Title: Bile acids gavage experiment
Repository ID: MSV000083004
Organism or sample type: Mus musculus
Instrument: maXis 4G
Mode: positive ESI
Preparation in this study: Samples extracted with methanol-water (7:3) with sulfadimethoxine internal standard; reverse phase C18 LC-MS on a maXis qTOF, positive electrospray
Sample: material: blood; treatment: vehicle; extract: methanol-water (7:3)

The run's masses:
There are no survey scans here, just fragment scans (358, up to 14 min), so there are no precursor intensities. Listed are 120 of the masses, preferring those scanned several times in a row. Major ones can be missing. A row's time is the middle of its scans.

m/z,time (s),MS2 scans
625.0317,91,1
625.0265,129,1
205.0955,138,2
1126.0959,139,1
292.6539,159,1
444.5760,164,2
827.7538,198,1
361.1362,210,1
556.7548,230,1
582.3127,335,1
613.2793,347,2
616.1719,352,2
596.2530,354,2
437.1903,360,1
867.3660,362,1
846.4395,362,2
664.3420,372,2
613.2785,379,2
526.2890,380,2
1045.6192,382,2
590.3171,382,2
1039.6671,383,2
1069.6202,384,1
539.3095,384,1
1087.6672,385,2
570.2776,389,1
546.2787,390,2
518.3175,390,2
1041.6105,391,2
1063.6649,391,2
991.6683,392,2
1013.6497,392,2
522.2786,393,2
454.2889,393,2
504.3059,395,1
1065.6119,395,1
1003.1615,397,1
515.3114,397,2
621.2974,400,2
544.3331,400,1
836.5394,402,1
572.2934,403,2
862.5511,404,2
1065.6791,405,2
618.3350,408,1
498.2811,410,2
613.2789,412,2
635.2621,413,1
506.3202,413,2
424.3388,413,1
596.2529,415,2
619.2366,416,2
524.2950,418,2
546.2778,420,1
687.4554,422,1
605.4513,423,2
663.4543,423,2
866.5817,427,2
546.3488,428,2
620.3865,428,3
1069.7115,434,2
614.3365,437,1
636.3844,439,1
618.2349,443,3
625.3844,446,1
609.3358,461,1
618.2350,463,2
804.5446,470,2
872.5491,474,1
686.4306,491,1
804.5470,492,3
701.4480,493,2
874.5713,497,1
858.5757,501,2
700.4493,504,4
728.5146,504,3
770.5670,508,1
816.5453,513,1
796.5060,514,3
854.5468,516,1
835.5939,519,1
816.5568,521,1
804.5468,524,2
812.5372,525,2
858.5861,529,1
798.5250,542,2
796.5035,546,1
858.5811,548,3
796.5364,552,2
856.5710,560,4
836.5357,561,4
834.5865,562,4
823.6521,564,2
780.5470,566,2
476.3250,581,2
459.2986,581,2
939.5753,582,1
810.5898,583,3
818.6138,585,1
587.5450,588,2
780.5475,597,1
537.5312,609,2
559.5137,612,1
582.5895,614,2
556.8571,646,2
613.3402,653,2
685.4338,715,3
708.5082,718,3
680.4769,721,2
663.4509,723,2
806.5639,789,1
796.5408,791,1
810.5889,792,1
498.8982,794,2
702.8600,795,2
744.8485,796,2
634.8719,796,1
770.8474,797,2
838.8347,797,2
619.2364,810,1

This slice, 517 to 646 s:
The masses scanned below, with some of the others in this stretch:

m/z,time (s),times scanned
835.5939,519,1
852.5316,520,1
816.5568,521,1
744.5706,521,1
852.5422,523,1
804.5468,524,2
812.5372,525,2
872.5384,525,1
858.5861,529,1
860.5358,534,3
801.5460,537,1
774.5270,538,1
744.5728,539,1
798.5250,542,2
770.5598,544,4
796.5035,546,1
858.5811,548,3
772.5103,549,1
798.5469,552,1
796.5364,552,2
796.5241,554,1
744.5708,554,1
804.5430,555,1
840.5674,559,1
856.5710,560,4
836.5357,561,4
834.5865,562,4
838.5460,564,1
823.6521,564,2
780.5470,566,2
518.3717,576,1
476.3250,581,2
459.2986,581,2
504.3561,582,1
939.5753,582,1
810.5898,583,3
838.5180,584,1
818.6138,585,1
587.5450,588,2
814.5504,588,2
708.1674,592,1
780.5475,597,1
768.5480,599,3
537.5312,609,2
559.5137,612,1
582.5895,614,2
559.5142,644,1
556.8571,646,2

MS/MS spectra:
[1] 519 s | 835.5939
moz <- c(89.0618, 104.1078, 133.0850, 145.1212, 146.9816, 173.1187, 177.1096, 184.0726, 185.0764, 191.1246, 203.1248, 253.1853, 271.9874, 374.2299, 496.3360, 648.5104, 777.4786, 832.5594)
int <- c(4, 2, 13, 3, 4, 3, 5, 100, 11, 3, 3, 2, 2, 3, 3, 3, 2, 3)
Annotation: Tentative composition C47H84N2O8P+.

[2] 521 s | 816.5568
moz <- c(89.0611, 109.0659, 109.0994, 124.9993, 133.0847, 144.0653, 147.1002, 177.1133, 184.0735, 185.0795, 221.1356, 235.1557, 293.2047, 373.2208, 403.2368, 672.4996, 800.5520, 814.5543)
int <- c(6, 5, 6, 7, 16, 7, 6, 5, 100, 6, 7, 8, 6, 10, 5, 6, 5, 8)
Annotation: By mass alone: 144.0653 C6H10NO3+, 109.0659 C7H9O+, 89.0611 C4H9O2+. No formula scored well. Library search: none.

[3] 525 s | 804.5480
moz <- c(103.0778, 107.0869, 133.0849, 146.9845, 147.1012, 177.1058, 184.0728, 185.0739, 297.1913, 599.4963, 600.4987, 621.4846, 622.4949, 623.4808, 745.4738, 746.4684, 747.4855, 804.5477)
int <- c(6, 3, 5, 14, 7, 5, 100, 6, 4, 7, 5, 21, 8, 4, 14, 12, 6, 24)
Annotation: Likely the lipid PC 38:7 (C46H78NO8P, [M+H]+).
Peak formulas, by exact mass:
  804.5477 C46H79NO8P+ (precursor)
  600.4987 C38H66NO4+
  147.1012 C7H15O3+
  146.9845 C4H4O4P+

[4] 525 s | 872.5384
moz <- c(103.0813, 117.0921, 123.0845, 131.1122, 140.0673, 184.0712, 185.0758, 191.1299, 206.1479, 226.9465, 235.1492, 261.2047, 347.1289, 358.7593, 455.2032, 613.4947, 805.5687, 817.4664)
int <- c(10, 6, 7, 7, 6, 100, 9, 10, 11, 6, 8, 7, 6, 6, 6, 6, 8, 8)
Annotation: Tentative composition C47H80NNaO10P+. This ion alone may not settle the call.
Peak formulas, by exact mass:
  347.1289 C22H19O4+
  261.2047 C14H29O4+
  235.1492 C18H19+
  140.0673 C5H11NNaO2+
  117.0921 C6H13O2+

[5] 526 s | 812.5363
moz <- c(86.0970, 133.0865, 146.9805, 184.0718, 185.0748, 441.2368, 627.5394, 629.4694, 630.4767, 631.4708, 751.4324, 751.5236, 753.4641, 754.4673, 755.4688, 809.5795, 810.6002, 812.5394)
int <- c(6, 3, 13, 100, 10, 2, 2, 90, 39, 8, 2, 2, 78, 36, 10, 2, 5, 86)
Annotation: Tentative composition C42H80NNaO10P+.
Peak formulas, by exact mass:
  812.5394 C42H80NNaO10P+ (precursor)
  753.4641 C39H71NaO10P+ (C3H9N lost)
  146.9805 C3HNO6+•
  86.0970 C5H12N+

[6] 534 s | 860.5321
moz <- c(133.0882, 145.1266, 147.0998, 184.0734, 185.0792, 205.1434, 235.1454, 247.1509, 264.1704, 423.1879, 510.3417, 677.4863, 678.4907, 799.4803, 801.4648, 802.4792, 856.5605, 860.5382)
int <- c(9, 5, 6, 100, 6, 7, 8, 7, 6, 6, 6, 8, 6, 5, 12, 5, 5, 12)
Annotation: Tentative composition C46H80NNaO10P+. This scan alone may not settle the call.
Peak formulas, by exact mass:
  860.5382 C46H80NNaO10P+ (precursor)
  801.4648 C43H71NaO10P+ (C3H9N lost)
  205.1434 C10H21O4+

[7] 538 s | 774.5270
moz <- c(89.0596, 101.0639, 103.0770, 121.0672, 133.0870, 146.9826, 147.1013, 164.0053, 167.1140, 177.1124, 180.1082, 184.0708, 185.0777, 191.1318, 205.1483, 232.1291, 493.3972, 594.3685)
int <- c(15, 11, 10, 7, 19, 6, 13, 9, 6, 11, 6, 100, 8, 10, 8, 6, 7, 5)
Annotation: Tentative composition C41H77NO10P+. This scan alone may not settle the call.

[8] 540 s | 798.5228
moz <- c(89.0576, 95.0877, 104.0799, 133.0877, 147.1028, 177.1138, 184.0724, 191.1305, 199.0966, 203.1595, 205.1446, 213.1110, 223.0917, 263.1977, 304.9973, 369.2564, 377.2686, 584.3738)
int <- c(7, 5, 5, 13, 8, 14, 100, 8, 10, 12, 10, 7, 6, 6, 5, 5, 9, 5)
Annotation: Tentative composition C43H77NO10P+. Likely class: Glycerophospholipids.
Peak formulas, by exact mass:
  584.3738 C31H55NO7P+
  377.2686 C23H37O4+
  213.1110 C11H17O4+
  205.1446 C10H21O4+
  199.0966 C10H15O4+
  147.1028 C7H15O3+

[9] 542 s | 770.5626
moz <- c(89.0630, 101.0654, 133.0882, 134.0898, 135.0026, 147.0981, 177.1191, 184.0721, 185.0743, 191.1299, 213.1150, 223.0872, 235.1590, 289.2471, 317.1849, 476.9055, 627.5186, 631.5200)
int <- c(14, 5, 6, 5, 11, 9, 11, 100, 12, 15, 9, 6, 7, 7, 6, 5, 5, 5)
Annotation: Tentative composition C43H81NO8P+.
Peak formulas, by exact mass:
  191.1299 C12H17NO+•

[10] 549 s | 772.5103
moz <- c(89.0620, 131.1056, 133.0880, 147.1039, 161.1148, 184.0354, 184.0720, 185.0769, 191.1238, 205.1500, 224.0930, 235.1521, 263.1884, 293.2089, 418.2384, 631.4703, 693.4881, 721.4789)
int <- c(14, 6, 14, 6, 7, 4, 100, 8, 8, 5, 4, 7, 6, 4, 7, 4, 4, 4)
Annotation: A weak lead: PS 35:3, C41H74NO10P, [M+H]+.
Peak formulas, by exact mass:
  631.4703 C35H68O7P+
  224.0930 C11H14NO4+
  131.1056 C7H15O2+

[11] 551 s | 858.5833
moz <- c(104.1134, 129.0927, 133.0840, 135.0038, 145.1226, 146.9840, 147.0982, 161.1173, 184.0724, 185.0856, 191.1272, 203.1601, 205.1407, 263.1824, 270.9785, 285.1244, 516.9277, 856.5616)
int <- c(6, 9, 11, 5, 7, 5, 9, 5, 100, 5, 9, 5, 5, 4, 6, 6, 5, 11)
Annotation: Tentative composition C46H85NO11P+.
Peak formulas, by exact mass:
  285.1244 C14H22O4P+
  191.1272 C9H19O4+
  161.1173 C8H17O3+
  146.9840 C4H4O4P+
  145.1226 C8H17O2+

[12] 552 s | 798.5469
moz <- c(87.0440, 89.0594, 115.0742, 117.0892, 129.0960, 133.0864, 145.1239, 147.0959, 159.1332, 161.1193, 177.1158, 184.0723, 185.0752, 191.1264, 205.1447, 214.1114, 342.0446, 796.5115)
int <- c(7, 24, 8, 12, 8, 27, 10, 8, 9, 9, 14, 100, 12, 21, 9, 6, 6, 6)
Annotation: By mass alone: 89.0594 C4H9O2+, 87.0440 C4H7O2+. Often a marker: 89.0594 (polyethylene glycol unit); isomers are possible. No formula scored well. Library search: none.

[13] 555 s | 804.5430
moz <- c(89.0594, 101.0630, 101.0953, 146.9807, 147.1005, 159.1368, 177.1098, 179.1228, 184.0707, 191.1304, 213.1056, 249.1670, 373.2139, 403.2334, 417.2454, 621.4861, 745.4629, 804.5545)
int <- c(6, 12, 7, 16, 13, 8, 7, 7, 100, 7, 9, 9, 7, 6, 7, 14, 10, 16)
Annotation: Tentative composition C46H79NO8P+.

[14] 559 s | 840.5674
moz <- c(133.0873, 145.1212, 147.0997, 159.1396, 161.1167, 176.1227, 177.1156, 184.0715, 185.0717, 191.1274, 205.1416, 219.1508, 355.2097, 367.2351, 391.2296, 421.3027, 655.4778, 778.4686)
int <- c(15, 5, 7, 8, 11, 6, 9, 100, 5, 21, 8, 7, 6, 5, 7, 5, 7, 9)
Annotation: Tentative composition C46H83NO10P+.

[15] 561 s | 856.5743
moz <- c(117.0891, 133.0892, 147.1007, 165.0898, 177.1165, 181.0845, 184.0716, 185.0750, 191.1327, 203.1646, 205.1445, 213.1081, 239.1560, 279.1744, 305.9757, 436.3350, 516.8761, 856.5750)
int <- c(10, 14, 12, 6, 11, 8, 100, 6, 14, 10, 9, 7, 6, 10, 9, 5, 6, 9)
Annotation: Tentative composition C50H83NO8P+. This scan alone may not settle the call.

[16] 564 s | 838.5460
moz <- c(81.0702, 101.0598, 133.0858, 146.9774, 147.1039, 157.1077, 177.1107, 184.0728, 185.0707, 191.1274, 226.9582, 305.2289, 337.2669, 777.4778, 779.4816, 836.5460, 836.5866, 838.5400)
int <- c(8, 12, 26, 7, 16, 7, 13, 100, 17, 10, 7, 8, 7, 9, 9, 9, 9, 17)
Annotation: By mass alone: 81.0702 C6H9+. No formula scored well. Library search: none.

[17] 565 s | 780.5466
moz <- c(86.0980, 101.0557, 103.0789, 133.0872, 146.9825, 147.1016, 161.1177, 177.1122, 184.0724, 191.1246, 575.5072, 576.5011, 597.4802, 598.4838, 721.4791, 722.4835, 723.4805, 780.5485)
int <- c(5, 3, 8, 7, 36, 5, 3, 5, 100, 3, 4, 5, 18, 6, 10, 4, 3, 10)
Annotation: Tentative composition C42H80NNaO8P+. Likely class: Glycerophospholipids.
Peak formulas, by exact mass:
  780.5485 C42H80NNaO8P+ (precursor)
  721.4791 C39H71NaO8P+ (C3H9N lost)
  147.1016 C7H15O3+
  146.9825 C2H5NaO4P+

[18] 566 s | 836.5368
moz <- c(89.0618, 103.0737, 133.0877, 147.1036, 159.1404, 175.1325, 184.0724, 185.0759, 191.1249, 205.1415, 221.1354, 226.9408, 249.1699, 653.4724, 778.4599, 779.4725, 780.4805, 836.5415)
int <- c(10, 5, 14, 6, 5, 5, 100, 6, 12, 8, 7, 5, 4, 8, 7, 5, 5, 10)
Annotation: Likely the lipid PC 38:7;O2 (C46H78NO10P, [M+H]+).
Peak formulas, by exact mass:
  836.5415 C46H79NO10P+ (precursor)
  780.4805 C42H71NO10P+ (C4H8 lost)
  249.1699 C12H25O5+
  175.1325 C9H19O3+

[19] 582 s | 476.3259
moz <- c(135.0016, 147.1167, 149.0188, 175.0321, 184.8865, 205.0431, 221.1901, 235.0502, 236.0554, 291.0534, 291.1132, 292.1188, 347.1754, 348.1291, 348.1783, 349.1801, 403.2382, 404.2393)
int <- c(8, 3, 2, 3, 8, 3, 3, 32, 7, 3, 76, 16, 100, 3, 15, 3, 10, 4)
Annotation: [M+NH4]+ of C28H43O3P; best candidate, uncertain: bis(2,4-ditert-butylphenyl) hydrogen phosphite, CC(C)(C)c1ccc(OP(O)Oc2ccc(C(C)(C)C)cc2C(C)(C)C)c(C(C)(C)C)c1.
Chance of each structure for C28H43O3P [M+NH4]+:
  bis(2,4-ditert-butylphenyl) hydrogen phosphite, CC(C)(C)c1ccc(OP(O)Oc2ccc(C(C)(C)C)cc2C(C)(C)C)c(C(C)(C)C)c1: 0.56
  something else: 0.44
Peak formulas, by exact mass:
  403.2382 C24H36O3P+ (C4H11N lost)
  347.1754 C20H28O3P+
  291.1132 C16H20O3P+

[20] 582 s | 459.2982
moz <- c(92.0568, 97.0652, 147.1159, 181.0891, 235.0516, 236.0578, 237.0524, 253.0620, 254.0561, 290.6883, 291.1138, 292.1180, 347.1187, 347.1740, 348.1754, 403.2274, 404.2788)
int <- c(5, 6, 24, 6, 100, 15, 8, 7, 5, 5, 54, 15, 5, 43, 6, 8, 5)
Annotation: Comes out with scan 19, and together they fit one molecule, C28H43O3P, as [M+NH4]+ there and [M+H]+ here. So this ion is probably C28H44O3P+.
Peak formulas, by exact mass:
  291.1138 C16H20O3P+
  235.0516 C12H12O3P+
  147.1159 C11H15+

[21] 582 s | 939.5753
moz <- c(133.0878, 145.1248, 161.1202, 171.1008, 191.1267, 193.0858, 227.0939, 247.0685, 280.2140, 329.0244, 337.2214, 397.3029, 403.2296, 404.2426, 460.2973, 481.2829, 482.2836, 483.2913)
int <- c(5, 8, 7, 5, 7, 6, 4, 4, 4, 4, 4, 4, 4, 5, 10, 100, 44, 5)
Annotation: Elutes with scan 19, and the two masses fit one molecule, C28H43O3P, as [M+NH4]+ there and [2M+Na]+ here. [2M+Na]+ of C28H43O3P; best candidate, uncertain: bis(2,4-ditert-butylphenyl) hydrogen phosphite, CC(C)(C)c1ccc(OP(O)Oc2ccc(C(C)(C)C)cc2C(C)(C)C)c(C(C)(C)C)c1. Likely class: Benzene and substituted derivatives. This ion alone may not settle the call.
Peak formulas, by exact mass:
  193.0858 C11H13O3+
  171.1008 C9H15O3+

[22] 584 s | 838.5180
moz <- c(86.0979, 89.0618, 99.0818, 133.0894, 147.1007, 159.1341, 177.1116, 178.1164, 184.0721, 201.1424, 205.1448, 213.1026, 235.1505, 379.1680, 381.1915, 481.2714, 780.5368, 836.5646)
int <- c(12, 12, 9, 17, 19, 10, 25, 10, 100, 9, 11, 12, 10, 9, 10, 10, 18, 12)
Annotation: By mass alone: 99.0818 C6H11O+. No formula scored well. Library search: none.

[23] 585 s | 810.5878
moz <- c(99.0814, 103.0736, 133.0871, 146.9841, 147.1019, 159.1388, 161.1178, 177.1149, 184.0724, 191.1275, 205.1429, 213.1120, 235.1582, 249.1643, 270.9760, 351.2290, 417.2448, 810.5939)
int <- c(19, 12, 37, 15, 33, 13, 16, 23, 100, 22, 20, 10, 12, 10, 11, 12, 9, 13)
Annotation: By mass alone: 99.0814 C6H11O+. No formula scored well. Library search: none.

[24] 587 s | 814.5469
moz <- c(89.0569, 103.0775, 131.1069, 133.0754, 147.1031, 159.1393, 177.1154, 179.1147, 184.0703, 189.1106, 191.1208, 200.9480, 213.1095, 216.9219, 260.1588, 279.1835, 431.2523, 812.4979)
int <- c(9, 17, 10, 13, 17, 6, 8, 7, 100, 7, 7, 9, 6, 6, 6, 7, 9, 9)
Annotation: By mass alone: 159.1393 C9H19O2+. No formula scored well. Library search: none.

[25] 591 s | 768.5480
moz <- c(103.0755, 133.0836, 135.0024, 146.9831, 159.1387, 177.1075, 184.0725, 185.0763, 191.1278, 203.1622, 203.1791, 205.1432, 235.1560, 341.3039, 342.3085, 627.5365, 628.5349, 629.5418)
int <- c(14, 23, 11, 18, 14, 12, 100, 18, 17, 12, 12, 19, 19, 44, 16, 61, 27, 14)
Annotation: The ion is C43H79NO8P+. Likely class: Glycerophospholipids.
Peak formulas, by exact mass:
  627.5365 C41H71O4+
  341.3039 C21H41O3+
  235.1560 C11H23O5+
  205.1432 C10H21O4+
  203.1791 C15H23+
  191.1278 C9H19O4+
  159.1387 C9H19O2+
  103.0755 C5H11O2+

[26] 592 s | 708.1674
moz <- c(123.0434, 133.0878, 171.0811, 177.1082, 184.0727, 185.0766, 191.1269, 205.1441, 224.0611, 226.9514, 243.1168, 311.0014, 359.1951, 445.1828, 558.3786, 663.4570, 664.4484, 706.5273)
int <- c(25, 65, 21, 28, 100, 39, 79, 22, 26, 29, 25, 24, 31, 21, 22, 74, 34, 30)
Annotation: No formula scored well. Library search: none.

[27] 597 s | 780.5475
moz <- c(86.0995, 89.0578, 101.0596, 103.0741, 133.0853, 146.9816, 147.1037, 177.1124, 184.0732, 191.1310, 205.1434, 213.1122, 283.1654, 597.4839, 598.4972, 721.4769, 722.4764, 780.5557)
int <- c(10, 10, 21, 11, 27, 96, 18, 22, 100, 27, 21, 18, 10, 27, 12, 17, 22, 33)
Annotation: Likely the lipid PC 36:5 (C44H78NO8P, [M+H]+).
Peak formulas, by exact mass:
  780.5557 C44H79NO8P+ (precursor)
  722.4764 C40H69NO8P+ (C4H10 lost)
  721.4769 C41H70O8P+ (C3H9N lost)
  283.1654 C12H28O5P+
  213.1122 C11H17O4+
  205.1434 C10H21O4+
  191.1310 C12H17NO+•
  147.1037 C10H13N+•
  101.0596 C5H9O2+

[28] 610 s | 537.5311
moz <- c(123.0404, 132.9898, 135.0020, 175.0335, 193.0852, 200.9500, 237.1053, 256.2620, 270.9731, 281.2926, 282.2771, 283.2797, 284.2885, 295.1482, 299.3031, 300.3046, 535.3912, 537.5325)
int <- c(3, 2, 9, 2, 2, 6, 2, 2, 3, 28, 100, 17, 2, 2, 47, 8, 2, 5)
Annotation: The ion is C34H69N2O2+. This scan alone may not settle the call.

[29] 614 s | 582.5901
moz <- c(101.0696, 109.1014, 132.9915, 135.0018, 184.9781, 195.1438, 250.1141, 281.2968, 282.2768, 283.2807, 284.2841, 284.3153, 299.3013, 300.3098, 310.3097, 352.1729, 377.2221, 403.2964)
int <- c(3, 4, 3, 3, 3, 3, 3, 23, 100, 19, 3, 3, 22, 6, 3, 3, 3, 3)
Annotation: Tentative composition C36H76N3O2+. This scan alone may not settle the call.

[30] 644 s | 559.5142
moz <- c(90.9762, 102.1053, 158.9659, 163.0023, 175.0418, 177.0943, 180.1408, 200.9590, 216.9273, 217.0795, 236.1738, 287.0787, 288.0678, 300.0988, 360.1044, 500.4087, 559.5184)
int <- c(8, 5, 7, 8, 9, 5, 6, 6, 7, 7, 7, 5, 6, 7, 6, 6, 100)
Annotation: Tentative composition C34H68N2NaO2+. This ion alone may not settle the call.

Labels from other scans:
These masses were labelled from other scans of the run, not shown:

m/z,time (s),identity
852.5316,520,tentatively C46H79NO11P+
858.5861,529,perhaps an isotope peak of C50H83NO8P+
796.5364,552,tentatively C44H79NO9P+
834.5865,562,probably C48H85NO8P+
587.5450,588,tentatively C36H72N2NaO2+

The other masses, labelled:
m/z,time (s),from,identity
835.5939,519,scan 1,tentatively C47H84N2O8P+
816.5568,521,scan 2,unassigned
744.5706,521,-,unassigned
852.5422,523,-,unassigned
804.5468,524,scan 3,"likely PC 38:7, C46H78NO8P [M+H]+"
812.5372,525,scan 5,tentatively C42H80NNaO10P+
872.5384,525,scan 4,tentatively C47H80NNaO10P+
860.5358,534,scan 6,tentatively C46H80NNaO10P+
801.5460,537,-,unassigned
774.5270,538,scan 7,tentatively C41H77NO10P+
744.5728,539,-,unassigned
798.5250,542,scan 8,tentatively C43H77NO10P+
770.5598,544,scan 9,tentatively C43H81NO8P+
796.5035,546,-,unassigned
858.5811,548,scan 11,tentatively C46H85NO11P+
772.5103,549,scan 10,"tentatively PS 35:3, C41H74NO10P [M+H]+"
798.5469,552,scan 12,unassigned
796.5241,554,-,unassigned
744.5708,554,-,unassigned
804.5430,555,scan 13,tentatively C46H79NO8P+
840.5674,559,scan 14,tentatively C46H83NO10P+
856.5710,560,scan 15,tentatively C50H83NO8P+
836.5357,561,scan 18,"likely PC 38:7;O2, C46H78NO10P [M+H]+"
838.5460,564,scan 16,unassigned
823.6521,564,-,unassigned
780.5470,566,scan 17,tentatively C42H80NNaO8P+
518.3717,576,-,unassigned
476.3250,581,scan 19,"tentatively bis(2,4-ditert-butylphenyl) hydrogen phosphite, C28H43O3P [M+NH4]+, usually a lab contaminant"
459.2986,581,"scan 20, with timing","probably [M+H]+ of the molecule that gives 476.3250 (C28H43O3P), usually a lab contaminant"
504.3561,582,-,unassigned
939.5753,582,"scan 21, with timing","probably [2M+Na]+ of the molecule that gives 476.3250 (C28H43O3P), usually a lab contaminant"
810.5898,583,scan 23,unassigned
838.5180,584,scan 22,unassigned
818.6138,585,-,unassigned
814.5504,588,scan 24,unassigned
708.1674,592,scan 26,unassigned
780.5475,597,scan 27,"likely PC 36:5, C44H78NO8P [M+H]+"
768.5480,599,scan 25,C43H79NO8P+
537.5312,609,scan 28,probably C34H69N2O2+
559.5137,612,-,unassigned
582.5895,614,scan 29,tentatively C36H76N3O2+
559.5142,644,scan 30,tentatively C34H68N2NaO2+
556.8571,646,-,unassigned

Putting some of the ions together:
- At 581 s, 3 masses probably come from one molecule, tentatively bis(2,4-ditert-butylphenyl) hydrogen phosphite (C28H43O3P), usually a lab contaminant: 476.3250 [M+NH4]+, 459.2986 [M+H]+ and 939.5753 [2M+Na]+.